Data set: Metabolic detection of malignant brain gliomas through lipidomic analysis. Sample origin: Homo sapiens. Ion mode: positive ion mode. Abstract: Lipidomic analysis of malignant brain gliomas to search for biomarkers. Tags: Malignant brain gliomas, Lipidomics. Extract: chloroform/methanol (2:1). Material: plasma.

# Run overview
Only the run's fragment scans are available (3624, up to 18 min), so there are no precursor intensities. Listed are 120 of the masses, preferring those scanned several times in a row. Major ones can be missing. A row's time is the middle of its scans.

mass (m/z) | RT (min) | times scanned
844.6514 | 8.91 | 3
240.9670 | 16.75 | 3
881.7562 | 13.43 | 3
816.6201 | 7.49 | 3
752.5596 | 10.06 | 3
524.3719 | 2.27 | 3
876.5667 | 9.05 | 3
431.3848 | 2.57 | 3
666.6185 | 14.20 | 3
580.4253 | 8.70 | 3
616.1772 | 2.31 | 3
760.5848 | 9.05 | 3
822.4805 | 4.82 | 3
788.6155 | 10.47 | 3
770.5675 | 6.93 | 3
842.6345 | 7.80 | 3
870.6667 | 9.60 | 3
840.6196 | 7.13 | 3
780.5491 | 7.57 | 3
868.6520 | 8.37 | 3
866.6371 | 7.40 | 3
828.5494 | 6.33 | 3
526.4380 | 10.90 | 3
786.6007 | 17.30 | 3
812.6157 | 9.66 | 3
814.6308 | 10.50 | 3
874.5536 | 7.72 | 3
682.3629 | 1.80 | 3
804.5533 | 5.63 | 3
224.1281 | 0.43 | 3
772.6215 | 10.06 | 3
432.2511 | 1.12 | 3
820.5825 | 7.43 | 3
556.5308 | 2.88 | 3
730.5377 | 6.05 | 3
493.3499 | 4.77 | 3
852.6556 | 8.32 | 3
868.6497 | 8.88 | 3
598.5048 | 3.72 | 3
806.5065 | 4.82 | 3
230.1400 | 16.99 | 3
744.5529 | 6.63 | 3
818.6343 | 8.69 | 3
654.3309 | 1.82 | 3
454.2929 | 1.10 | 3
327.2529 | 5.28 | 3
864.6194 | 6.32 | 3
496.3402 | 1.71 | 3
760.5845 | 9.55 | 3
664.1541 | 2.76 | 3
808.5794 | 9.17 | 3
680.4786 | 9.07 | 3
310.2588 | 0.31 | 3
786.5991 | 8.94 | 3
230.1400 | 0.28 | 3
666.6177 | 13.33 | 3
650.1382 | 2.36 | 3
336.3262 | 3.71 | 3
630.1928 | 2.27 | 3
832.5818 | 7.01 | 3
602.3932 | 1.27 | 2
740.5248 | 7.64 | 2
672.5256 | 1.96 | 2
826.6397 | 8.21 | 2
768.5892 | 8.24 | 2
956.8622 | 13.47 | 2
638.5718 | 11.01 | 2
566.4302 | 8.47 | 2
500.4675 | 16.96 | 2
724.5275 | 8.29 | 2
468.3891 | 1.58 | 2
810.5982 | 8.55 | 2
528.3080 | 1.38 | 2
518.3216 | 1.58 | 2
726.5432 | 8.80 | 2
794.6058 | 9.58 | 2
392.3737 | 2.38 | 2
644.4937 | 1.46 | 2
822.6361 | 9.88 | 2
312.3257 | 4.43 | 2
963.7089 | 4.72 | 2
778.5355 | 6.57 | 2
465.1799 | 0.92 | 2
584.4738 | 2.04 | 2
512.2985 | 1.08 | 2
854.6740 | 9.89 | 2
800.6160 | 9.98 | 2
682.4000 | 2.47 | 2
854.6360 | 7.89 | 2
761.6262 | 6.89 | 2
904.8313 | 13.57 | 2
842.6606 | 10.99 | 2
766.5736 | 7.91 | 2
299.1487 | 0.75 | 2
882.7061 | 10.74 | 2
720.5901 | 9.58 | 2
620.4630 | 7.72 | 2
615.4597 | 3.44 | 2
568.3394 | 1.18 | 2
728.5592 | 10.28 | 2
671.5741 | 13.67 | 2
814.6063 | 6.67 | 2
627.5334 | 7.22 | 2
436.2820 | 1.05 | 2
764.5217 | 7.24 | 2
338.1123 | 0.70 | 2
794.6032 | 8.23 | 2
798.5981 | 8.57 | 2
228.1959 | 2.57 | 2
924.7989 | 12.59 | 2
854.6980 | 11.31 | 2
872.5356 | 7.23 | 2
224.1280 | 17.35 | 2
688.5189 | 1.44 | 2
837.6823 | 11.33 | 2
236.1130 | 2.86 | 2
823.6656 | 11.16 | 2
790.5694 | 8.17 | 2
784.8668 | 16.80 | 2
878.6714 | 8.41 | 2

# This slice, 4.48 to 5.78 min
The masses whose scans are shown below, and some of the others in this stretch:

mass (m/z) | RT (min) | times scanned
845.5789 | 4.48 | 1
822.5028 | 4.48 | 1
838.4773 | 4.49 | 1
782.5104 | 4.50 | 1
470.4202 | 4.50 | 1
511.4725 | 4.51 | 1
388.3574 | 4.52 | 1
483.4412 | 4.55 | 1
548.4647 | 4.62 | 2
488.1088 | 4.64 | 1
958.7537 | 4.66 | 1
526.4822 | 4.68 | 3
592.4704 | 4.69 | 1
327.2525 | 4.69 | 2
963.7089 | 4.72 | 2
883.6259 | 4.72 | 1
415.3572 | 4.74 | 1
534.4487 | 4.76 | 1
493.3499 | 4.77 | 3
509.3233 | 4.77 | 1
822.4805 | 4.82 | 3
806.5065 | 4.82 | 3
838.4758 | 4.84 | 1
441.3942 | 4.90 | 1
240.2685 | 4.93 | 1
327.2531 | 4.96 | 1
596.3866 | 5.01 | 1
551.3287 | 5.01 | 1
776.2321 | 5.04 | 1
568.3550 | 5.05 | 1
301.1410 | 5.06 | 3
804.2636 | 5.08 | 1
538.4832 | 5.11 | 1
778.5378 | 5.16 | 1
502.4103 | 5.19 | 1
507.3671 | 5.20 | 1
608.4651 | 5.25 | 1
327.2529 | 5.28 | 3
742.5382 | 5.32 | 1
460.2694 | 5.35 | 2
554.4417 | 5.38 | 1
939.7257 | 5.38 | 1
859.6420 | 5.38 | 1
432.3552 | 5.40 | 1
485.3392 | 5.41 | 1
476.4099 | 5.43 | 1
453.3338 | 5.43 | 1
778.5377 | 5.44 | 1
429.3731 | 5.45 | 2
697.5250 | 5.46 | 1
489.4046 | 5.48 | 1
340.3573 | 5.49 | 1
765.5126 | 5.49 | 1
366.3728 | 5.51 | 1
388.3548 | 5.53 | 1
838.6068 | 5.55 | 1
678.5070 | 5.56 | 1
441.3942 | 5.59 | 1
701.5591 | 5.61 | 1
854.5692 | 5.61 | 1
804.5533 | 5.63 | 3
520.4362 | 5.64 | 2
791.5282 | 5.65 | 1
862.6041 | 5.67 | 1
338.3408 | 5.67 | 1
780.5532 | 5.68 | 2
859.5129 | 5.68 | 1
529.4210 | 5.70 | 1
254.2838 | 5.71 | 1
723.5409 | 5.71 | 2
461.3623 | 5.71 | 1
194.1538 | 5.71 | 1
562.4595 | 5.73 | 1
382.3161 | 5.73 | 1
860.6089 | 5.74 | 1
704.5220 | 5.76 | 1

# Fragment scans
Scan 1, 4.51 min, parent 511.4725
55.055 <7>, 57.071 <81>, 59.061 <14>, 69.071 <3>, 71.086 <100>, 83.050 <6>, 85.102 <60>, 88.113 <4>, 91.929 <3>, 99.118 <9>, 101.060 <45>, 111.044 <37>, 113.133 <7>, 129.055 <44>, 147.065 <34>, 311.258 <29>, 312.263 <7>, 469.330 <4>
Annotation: Ion formula C32H63O4+; adduct and structure open. Likely class: Fatty Acyls.
Annotated peaks: m/z 311.258 C19H35O3+; m/z 147.065 C6H11O4+; m/z 129.055 C6H9O3+; m/z 113.133 C8H17+; m/z 111.044 C6H7O2+; m/z 101.060 C5H9O2+; m/z 99.118 C7H15+; m/z 85.102 C6H13+; m/z 83.050 C5H7O+; m/z 71.086 C5H11+; m/z 57.071 C4H9+; m/z 55.055 C4H7+

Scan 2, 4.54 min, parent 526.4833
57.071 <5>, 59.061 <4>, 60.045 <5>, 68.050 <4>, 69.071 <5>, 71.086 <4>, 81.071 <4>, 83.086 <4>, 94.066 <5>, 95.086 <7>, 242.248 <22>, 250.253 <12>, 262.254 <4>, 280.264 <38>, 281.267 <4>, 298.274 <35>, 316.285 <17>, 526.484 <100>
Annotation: Ion formula C32H64NO4+; adduct and structure open.
Annotated peaks: m/z 526.484 C32H64NO4+ (precursor); m/z 316.285 C18H38NO3+; m/z 298.274 C18H36NO2+; m/z 280.264 C18H34NO+; m/z 262.254 C18H32N+; m/z 250.253 C17H32N+; m/z 242.248 C15H32NO+; m/z 95.086 C7H11+; m/z 94.066 C6H8N+; m/z 83.086 C6H11+; m/z 81.071 C6H9+; m/z 71.086 C5H11+; m/z 69.071 C5H9+; m/z 68.050 C4H6N+; m/z 60.045 C2H6NO+; m/z 57.071 C4H9+

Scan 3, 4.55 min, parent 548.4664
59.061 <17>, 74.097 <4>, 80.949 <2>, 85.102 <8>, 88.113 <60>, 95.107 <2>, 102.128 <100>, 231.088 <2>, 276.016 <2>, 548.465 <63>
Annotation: Ion formula C32H63NNaO4+; adduct and structure open. This ion alone may not settle the call.
Annotated peaks: m/z 548.465 C32H63NNaO4+ (precursor); m/z 102.128 C6H16N+; m/z 88.113 C5H14N+; m/z 85.102 C6H13+

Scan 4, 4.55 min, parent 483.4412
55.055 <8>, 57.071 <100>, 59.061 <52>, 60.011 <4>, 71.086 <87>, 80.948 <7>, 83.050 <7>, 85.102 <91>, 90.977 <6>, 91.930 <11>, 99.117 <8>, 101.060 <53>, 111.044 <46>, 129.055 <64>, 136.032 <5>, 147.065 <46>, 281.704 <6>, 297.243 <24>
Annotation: C30H59O4+; most likely C30H58O4 as [M+H]+. No structure assigned. Likely class: Fatty Acyls.
Structure candidates for C30H58O4 [M+H]+, most likely first: bis(10-methylundecyl) hexanedioate, CC(C)CCCCCCCCCOC(=O)CCCCC(=O)OCCCCCCCCCC(C)C 0.24; didodecyl hexanedioate, CCCCCCCCCCCCOC(=O)CCCCC(=O)OCCCCCCCCCCCC 0.09; bis(2-ethyldecyl) hexanedioate, CCCCCCCCC(CC)COC(=O)CCCCC(=O)OCC(CC)CCCCCCCC 0.05; bis(2-butyloctyl) hexanedioate, CCCCCCC(CCCC)COC(=O)CCCCC(=O)OCC(CCCC)CCCCCC 0.04; not listed 0.58
Annotated peaks: m/z 297.243 C18H33O3+; m/z 147.065 C6H11O4+; m/z 129.055 C6H9O3+; m/z 111.044 C6H7O2+; m/z 101.060 C5H9O2+; m/z 99.117 C7H15+; m/z 85.102 C6H13+; m/z 83.050 C5H7O+; m/z 71.086 C5H11+; m/z 57.071 C4H9+; m/z 55.055 C4H7+

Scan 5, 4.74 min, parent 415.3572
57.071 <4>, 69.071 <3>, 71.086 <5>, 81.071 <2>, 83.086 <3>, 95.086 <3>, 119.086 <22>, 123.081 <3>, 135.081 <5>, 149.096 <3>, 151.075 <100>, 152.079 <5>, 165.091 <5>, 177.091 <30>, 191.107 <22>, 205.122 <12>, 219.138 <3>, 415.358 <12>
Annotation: Tentative composition C28H47O2+. This scan alone may not settle the call.
Structure candidates for C28H46O2 [M+H]+, most likely first: CC(C)=CCCC(C)CCCC(C)CCCC1(C)CCc2cc(O)c(C)c(C)c2O1 0.19; CC(=CCCC1(C)CCc2c(C)c(O)cc(C)c2O1)CCCC(C)CCCC(C)C 0.13; not listed 0.68
Annotated peaks: m/z 415.358 C28H47O2+ (precursor); m/z 205.122 C13H17O2+; m/z 191.107 C12H15O2+; m/z 177.091 C11H13O2+; m/z 165.091 C10H13O2+; m/z 151.075 C9H11O2+; m/z 135.081 C9H11O+; m/z 119.086 C9H11+; m/z 71.086 C5H11+; m/z 57.071 C4H9+

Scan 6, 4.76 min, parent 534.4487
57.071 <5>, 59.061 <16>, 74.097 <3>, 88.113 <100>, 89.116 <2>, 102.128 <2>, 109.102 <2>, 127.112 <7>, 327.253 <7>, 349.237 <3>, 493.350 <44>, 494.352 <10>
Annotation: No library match. No confident formula. Small ions: 88.113 C5H14N+, 59.061 C2H7N2+, 57.071 C4H9+.

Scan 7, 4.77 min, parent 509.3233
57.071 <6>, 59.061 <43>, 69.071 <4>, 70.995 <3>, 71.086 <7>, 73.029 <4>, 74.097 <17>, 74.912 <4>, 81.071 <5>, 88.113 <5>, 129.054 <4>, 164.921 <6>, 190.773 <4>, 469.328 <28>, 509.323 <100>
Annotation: Ion formula C27H50KO6+; adduct and structure open. This ion alone may not settle the call.

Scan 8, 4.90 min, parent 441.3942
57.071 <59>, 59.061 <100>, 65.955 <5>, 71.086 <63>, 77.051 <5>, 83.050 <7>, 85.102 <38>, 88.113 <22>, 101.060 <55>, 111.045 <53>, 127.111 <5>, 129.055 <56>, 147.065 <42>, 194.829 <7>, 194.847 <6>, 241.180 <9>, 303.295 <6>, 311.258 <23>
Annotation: C27H53O4+; most likely C27H52O4 as [M+H]+. No structure assigned. Likely class: Fatty Acyls.
Structure candidates for C27H52O4 [M+H]+, most likely first: CCCCCCCCCCCCCOC(=O)CCCCC(=O)OCCCCCCCC (in silico) 0.14; not listed 0.86
Annotated peaks: m/z 311.258 C19H35O3+; m/z 241.180 C14H25O3+; m/z 147.065 C6H11O4+; m/z 129.055 C6H9O3+; m/z 111.045 C6H7O2+; m/z 101.060 C5H9O2+; m/z 85.102 C6H13+; m/z 83.050 C5H7O+; m/z 71.086 C5H11+; m/z 57.071 C4H9+

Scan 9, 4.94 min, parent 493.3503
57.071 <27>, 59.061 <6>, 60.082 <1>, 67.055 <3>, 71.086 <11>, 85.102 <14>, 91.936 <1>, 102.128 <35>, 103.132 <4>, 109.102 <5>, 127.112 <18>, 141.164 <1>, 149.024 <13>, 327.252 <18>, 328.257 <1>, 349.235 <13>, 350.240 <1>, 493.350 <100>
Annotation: Ion formula C27H50NaO6+; adduct and structure open. Likely class: Glycerolipids.
Annotated peaks: m/z 493.350 C27H50NaO6+ (precursor); m/z 349.235 C19H34NaO4+; m/z 327.252 C17H36NaO4+; m/z 149.024 C8H5O3+; m/z 127.112 C8H15O+; m/z 109.102 C8H13+; m/z 85.102 C6H13+; m/z 71.086 C5H11+; m/z 67.055 C5H7+; m/z 57.071 C4H9+

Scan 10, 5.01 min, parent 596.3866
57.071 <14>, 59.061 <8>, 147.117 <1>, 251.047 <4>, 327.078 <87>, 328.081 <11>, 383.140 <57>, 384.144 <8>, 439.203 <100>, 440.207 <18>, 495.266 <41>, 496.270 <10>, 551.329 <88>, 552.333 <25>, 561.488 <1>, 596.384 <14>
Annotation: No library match. No confident formula. Small ions: 59.061 C2H7N2+, 57.071 C4H9+.

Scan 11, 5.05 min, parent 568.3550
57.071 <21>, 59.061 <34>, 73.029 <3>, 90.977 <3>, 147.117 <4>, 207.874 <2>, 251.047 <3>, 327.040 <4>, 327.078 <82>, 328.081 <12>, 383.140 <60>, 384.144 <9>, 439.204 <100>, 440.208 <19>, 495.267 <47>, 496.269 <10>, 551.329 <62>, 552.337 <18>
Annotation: C34H51NO4P+; most likely C34H47O4P as [M+NH4]+. No structure assigned. Likely class: Organic phosphoric acids and derivatives.
Structure candidates for C34H47O4P [M+NH4]+, most likely first: bis(2,4-ditert-butylphenyl) phenyl phosphate, CC(C)(C)c1ccc(OP(=O)(Oc2ccccc2)Oc2ccc(C(C)(C)C)cc2C(C)(C)C)c(C(C)(C)C)c1 0.44; CC(C)(C)c1ccc(OP(=O)(Oc2ccc(C(C)(C)C)cc2)Oc2ccc(C(C)(C)C)cc2C(C)(C)C)cc1 (in silico) 0.04; not listed 0.52
Annotated peaks: m/z 552.337 C34H49O4P+•; m/z 551.329 C34H48O4P+ (NH3 lost); m/z 495.267 C30H40O4P+ (C4H11N lost); m/z 439.204 C26H32O4P+; m/z 383.140 C22H24O4P+; m/z 327.078 C18H16O4P+; m/z 147.117 C11H15+; m/z 57.071 C4H9+

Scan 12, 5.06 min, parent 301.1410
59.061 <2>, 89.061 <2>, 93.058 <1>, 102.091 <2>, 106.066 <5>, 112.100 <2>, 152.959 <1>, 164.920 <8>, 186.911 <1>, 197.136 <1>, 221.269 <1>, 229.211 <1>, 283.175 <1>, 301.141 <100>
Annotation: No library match. No confident formula. Small ions: 106.066 C7H8N+, 89.061 C4H9O2+, 59.061 C2H7N2+. Possible markers: 89.061 (polyethylene glycol unit).

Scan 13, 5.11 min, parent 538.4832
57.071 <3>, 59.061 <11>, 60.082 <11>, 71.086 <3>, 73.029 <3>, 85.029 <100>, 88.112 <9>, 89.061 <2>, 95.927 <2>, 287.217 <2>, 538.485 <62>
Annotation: Ion formula C33H64NO4+; adduct and structure open. Likely class: Fatty Acyls.
Annotated peaks: m/z 538.485 C33H64NO4+ (precursor); m/z 88.112 C5H14N+; m/z 85.029 C4H5O2+; m/z 60.082 C3H10N+

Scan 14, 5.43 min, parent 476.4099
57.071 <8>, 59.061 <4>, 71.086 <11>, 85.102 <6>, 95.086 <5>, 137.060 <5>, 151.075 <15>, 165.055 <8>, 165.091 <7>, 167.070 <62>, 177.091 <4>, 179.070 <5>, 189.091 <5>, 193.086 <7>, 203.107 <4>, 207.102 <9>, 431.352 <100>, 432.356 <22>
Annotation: Tentative composition C30H54NO3+. This spectrum alone may not be enough to confirm it.
Annotated peaks: m/z 431.352 C28H47O3+ (C2H7N lost); m/z 207.102 C12H15O3+; m/z 203.107 C13H15O2+; m/z 193.086 C11H13O3+; m/z 189.091 C12H13O2+; m/z 179.070 C10H11O3+; m/z 177.091 C11H13O2+; m/z 167.070 C9H11O3+; m/z 165.091 C10H13O2+; m/z 165.055 C9H9O3+; m/z 151.075 C9H11O2+; m/z 137.060 C8H9O2+; m/z 95.086 C7H11+; m/z 85.102 C6H13+; m/z 71.086 C5H11+; m/z 57.071 C4H9+

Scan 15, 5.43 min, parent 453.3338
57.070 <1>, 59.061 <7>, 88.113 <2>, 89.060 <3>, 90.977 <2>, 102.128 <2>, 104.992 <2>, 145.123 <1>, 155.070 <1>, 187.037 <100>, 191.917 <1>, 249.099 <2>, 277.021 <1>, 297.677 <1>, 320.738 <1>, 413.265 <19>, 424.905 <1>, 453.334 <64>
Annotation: C28H46NaO3+; most likely C28H46O3 as [M+Na]+. No structure assigned. This ion alone may not settle the call.
Annotated peaks: m/z 453.334 C28H46NaO3+ (precursor); m/z 187.037 C9H8NaO3+

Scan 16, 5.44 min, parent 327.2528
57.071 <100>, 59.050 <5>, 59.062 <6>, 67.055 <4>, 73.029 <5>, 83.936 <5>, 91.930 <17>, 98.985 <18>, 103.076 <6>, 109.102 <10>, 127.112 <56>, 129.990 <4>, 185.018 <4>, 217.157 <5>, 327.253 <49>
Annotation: Tentative composition C19H35O4+.
Annotated peaks: m/z 327.253 C19H35O4+ (precursor); m/z 127.112 C8H15O+; m/z 109.102 C8H13+; m/z 103.076 C5H11O2+; m/z 73.029 C3H5O2+; m/z 67.055 C5H7+; m/z 59.050 C3H7O+; m/z 57.071 C4H9+

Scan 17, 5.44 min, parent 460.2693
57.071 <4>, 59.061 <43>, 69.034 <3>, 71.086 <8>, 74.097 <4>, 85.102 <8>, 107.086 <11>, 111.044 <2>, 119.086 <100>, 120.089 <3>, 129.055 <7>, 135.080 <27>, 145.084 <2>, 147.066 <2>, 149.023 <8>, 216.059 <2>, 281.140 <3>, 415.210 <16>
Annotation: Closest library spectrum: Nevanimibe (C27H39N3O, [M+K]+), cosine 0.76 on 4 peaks; too weak to name it. No confident formula. Small ions: 119.086 C9H11+, 107.086 C8H11+, 85.102 C6H13+, 71.086 C5H11+, 59.061 C2H7N2+.

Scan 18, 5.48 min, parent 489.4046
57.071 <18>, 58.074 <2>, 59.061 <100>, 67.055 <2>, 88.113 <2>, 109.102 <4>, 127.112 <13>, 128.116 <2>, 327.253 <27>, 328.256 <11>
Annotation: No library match. Tentative formulas, best first: C30H53N2O3+, score 0.70. If right, neutral C30H52N2O3, [M+H]+. Under C30H53N2O3+: assigned product ions: 127.112 C8H15O+, 59.061 C2H7N2+, 57.071 C4H9+.

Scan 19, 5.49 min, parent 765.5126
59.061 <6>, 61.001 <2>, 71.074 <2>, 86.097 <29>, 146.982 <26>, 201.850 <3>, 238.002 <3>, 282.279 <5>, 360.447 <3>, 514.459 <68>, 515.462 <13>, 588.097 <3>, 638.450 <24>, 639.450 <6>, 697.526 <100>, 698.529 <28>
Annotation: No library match. No confident formula. Small ions: 86.097 C5H12N+, 59.061 C2H7N2+. Possible markers: 86.097 (leucine or isoleucine immonium).

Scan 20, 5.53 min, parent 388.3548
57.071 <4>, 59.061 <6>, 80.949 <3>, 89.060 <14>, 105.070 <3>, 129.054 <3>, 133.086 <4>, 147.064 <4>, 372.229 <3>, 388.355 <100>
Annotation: Ion formula C24H47NNaO+; adduct and structure open. This ion alone may not settle the call.

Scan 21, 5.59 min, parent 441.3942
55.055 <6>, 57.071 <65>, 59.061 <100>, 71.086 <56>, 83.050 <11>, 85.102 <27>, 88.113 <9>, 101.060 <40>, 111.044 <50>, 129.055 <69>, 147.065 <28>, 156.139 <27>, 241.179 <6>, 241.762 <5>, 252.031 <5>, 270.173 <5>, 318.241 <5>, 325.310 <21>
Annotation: C27H53O4+; most likely C27H52O4 as [M+H]+. No structure assigned. Likely class: Fatty Acyls.
Structure candidates for C27H52O4 [M+H]+, most likely first: CCCCCCCCCCCCCOC(=O)CCCCC(=O)OCCCCCCCC (in silico) 0.14; not listed 0.86
Annotated peaks: m/z 325.310 C21H41O2+; m/z 147.065 C6H11O4+; m/z 129.055 C6H9O3+; m/z 111.044 C6H7O2+; m/z 101.060 C5H9O2+; m/z 85.102 C6H13+; m/z 83.050 C5H7O+; m/z 71.086 C5H11+; m/z 57.071 C4H9+; m/z 55.055 C4H7+

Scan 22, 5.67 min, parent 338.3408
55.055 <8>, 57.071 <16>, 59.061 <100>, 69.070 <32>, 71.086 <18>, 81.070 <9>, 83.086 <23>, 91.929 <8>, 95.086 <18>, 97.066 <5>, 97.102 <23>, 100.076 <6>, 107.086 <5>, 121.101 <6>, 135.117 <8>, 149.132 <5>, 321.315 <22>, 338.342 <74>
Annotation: Ion formula C22H44NO+; adduct and structure open.
Annotated peaks: m/z 338.342 C22H44NO+ (precursor); m/z 321.315 C22H41O+ (NH3 lost); m/z 149.132 C11H17+; m/z 135.117 C10H15+; m/z 121.101 C9H13+; m/z 107.086 C8H11+; m/z 100.076 C5H10NO+; m/z 97.102 C7H13+; m/z 97.066 C6H9O+; m/z 95.086 C7H11+; m/z 83.086 C6H11+; m/z 81.070 C6H9+; m/z 71.086 C5H11+; m/z 69.070 C5H9+; m/z 57.071 C4H9+; m/z 55.055 C4H7+

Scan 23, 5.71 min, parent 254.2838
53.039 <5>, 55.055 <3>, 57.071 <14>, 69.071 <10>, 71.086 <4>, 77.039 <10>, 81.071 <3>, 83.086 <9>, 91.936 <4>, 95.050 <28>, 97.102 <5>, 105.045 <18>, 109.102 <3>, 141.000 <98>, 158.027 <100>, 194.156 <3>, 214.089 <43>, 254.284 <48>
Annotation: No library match. No confident formula. Small ions: 83.086 C6H11+, 69.071 C5H9+, 57.071 C4H9+, 53.039 C4H5+.

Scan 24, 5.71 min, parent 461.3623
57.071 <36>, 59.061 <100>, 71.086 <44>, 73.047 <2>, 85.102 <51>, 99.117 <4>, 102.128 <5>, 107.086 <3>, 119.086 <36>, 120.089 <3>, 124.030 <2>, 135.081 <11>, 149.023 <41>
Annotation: Ion formula C29H49O4+; adduct and structure open.
Annotated peaks: m/z 149.023 C8H5O3+; m/z 135.081 C9H11O+; m/z 119.086 C9H11+; m/z 99.117 C7H15+; m/z 85.102 C6H13+; m/z 71.086 C5H11+; m/z 57.071 C4H9+

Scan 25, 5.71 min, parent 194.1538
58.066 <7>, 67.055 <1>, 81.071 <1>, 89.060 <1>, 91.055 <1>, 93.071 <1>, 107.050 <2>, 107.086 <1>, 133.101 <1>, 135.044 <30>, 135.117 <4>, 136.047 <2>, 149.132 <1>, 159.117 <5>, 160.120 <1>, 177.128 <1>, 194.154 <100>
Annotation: C12H20NO+; most likely C12H19NO as [M+H]+. No structure assigned.

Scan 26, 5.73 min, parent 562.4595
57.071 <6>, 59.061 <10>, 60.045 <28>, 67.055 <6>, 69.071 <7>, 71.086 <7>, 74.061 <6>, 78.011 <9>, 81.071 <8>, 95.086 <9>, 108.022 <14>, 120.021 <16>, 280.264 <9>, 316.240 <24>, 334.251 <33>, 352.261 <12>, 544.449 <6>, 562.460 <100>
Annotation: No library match. Tentative formulas, best first: C31H65NO5P+, score 0.40. Small ions: 95.086 C7H11+, 81.071 C6H9+, 74.061 C3H8NO+, 71.086 C5H11+, 69.071 C5H9+, 67.055 C5H7+, 60.045 C2H6NO+, 59.061 C2H7N2+, 57.071 C4H9+.

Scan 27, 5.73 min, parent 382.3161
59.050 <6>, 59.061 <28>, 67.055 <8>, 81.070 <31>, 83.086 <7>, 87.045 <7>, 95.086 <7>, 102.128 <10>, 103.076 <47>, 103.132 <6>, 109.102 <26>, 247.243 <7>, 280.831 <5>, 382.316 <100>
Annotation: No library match. No confident formula. Small ions: 109.102 C8H13+, 102.128 C6H16N+, 95.086 C7H11+, 87.045 C4H7O2+, 83.086 C6H11+, 81.070 C6H9+, 67.055 C5H7+, 59.061 C2H7N2+, 59.050 C3H7O+.

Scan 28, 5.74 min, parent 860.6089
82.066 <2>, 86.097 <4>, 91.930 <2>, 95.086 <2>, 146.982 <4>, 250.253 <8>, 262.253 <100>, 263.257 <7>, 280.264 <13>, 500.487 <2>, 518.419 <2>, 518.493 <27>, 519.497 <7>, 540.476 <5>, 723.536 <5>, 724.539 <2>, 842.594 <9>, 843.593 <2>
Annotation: A weak lead: Hex2Cer 34:2;O2, C46H85NO13, [M+H]+.
Annotated peaks: m/z 518.493 C34H64NO2+; m/z 280.264 C18H34NO+; m/z 262.253 C18H32N+; m/z 250.253 C17H32N+; m/z 86.097 C5H12N+

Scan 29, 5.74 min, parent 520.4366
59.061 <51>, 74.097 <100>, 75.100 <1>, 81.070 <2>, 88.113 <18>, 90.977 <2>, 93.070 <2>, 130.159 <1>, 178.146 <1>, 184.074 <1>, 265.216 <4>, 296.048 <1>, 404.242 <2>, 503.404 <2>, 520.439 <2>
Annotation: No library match. No confident formula. Small ions: 88.113 C5H14N+, 74.097 C4H12N+, 59.061 C2H7N2+.

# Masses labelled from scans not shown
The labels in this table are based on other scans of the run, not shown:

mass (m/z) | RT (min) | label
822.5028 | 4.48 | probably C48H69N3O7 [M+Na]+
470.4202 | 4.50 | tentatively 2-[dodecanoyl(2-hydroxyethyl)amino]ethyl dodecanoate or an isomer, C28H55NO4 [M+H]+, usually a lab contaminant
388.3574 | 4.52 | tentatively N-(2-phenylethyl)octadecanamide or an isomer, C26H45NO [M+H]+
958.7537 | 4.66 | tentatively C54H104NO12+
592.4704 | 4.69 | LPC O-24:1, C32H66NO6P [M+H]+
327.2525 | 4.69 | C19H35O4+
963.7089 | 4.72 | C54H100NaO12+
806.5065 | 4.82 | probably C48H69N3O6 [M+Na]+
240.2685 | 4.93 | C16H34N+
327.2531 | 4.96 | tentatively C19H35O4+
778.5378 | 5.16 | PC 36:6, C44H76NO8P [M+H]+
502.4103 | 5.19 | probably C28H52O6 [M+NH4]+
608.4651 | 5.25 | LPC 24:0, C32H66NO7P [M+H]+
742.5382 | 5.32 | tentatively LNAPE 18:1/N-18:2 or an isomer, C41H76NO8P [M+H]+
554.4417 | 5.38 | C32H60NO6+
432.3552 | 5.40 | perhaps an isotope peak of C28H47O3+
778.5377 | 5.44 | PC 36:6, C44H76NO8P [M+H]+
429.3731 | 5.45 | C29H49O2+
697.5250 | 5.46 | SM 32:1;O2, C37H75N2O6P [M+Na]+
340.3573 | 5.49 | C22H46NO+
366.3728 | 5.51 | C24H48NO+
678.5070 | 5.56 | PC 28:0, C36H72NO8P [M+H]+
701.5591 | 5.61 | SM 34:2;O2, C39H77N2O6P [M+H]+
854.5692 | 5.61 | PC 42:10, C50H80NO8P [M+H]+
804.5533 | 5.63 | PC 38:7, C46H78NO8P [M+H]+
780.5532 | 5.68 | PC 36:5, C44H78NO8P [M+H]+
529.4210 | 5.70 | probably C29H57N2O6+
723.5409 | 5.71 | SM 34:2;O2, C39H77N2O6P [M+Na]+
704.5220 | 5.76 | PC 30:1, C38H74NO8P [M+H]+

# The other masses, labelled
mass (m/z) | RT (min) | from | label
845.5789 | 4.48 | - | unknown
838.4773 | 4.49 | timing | probably [M+K]+ of the molecule that gives 822.5028 (C48H69N3O7)
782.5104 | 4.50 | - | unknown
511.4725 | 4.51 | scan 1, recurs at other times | C32H63O4+ (perhaps background, or a peak's tail)
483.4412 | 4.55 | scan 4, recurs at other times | probably C30H58O4 [M+H]+ (perhaps background, or a peak's tail)
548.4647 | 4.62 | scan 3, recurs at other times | probably C32H63NNaO4+ (perhaps background, or a peak's tail)
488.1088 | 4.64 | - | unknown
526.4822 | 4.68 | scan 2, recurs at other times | C32H64NO4+ (perhaps background, or a peak's tail)
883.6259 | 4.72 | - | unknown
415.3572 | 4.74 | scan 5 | tentatively C28H47O2+
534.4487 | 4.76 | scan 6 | unknown
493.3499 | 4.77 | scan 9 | C27H50NaO6+
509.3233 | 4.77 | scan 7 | probably C27H50KO6+
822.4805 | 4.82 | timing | probably [M+K]+ of the molecule that gives 806.5065 (C48H69N3O6)
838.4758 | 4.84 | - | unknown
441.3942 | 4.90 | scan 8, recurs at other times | probably C27H52O4 [M+H]+ (perhaps background, or a peak's tail)
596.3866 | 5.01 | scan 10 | unknown
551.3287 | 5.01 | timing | probably [M+H]+ of the molecule that gives 568.3550 (C34H47O4P)
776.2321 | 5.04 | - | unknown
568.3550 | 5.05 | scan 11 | probably C34H47O4P [M+NH4]+
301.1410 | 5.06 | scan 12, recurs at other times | unknown (perhaps background, or a peak's tail)
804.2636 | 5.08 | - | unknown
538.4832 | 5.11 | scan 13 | C33H64NO4+
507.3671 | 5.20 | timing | probably [M+Na]+ of the molecule that gives 502.4103 (C28H52O6)
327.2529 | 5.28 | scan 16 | tentatively C19H35O4+
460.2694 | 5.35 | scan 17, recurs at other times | unknown (perhaps background, or a peak's tail)
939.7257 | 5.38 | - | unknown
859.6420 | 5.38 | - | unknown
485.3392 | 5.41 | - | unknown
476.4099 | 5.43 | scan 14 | tentatively C30H54NO3+
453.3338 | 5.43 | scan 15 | probably C28H46O3 [M+Na]+
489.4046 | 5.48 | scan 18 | unknown
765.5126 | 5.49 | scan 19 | unknown
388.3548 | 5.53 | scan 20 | probably C24H47NNaO+
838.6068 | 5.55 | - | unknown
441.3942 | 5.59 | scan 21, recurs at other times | probably C27H52O4 [M+H]+ (perhaps background, or a peak's tail)
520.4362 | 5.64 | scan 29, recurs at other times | unknown (perhaps background, or a peak's tail)
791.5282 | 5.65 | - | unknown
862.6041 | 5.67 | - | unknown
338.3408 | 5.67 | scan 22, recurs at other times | C22H44NO+ (perhaps background, or a peak's tail)
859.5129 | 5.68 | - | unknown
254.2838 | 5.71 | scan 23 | unknown
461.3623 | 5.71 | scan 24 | C29H49O4+
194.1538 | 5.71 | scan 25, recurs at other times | probably C12H19NO [M+H]+ (perhaps background, or a peak's tail)
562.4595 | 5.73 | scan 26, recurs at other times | unknown (perhaps background, or a peak's tail)
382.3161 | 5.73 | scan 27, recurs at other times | unknown (perhaps background, or a peak's tail)
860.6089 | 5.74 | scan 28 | tentatively Hex2Cer 34:2;O2, C46H85NO13 [M+H]+

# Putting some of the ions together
- At 4.48 min, 2 masses probably come from one molecule, C48H69N3O7: 822.5028 [M+Na]+ and 838.4773 [M+K]+.
- At 4.82 min, 2 masses probably come from one molecule, C48H69N3O6: 806.5065 [M+Na]+ and 822.4805 [M+K]+.
- At 5.05 min, 2 masses probably come from one molecule, C34H47O4P: 568.3550 [M+NH4]+ and 551.3287 [M+H]+.
- At 5.19 min, 2 masses probably come from one molecule, C28H52O6: 502.4103 [M+NH4]+ and 507.3671 [M+Na]+.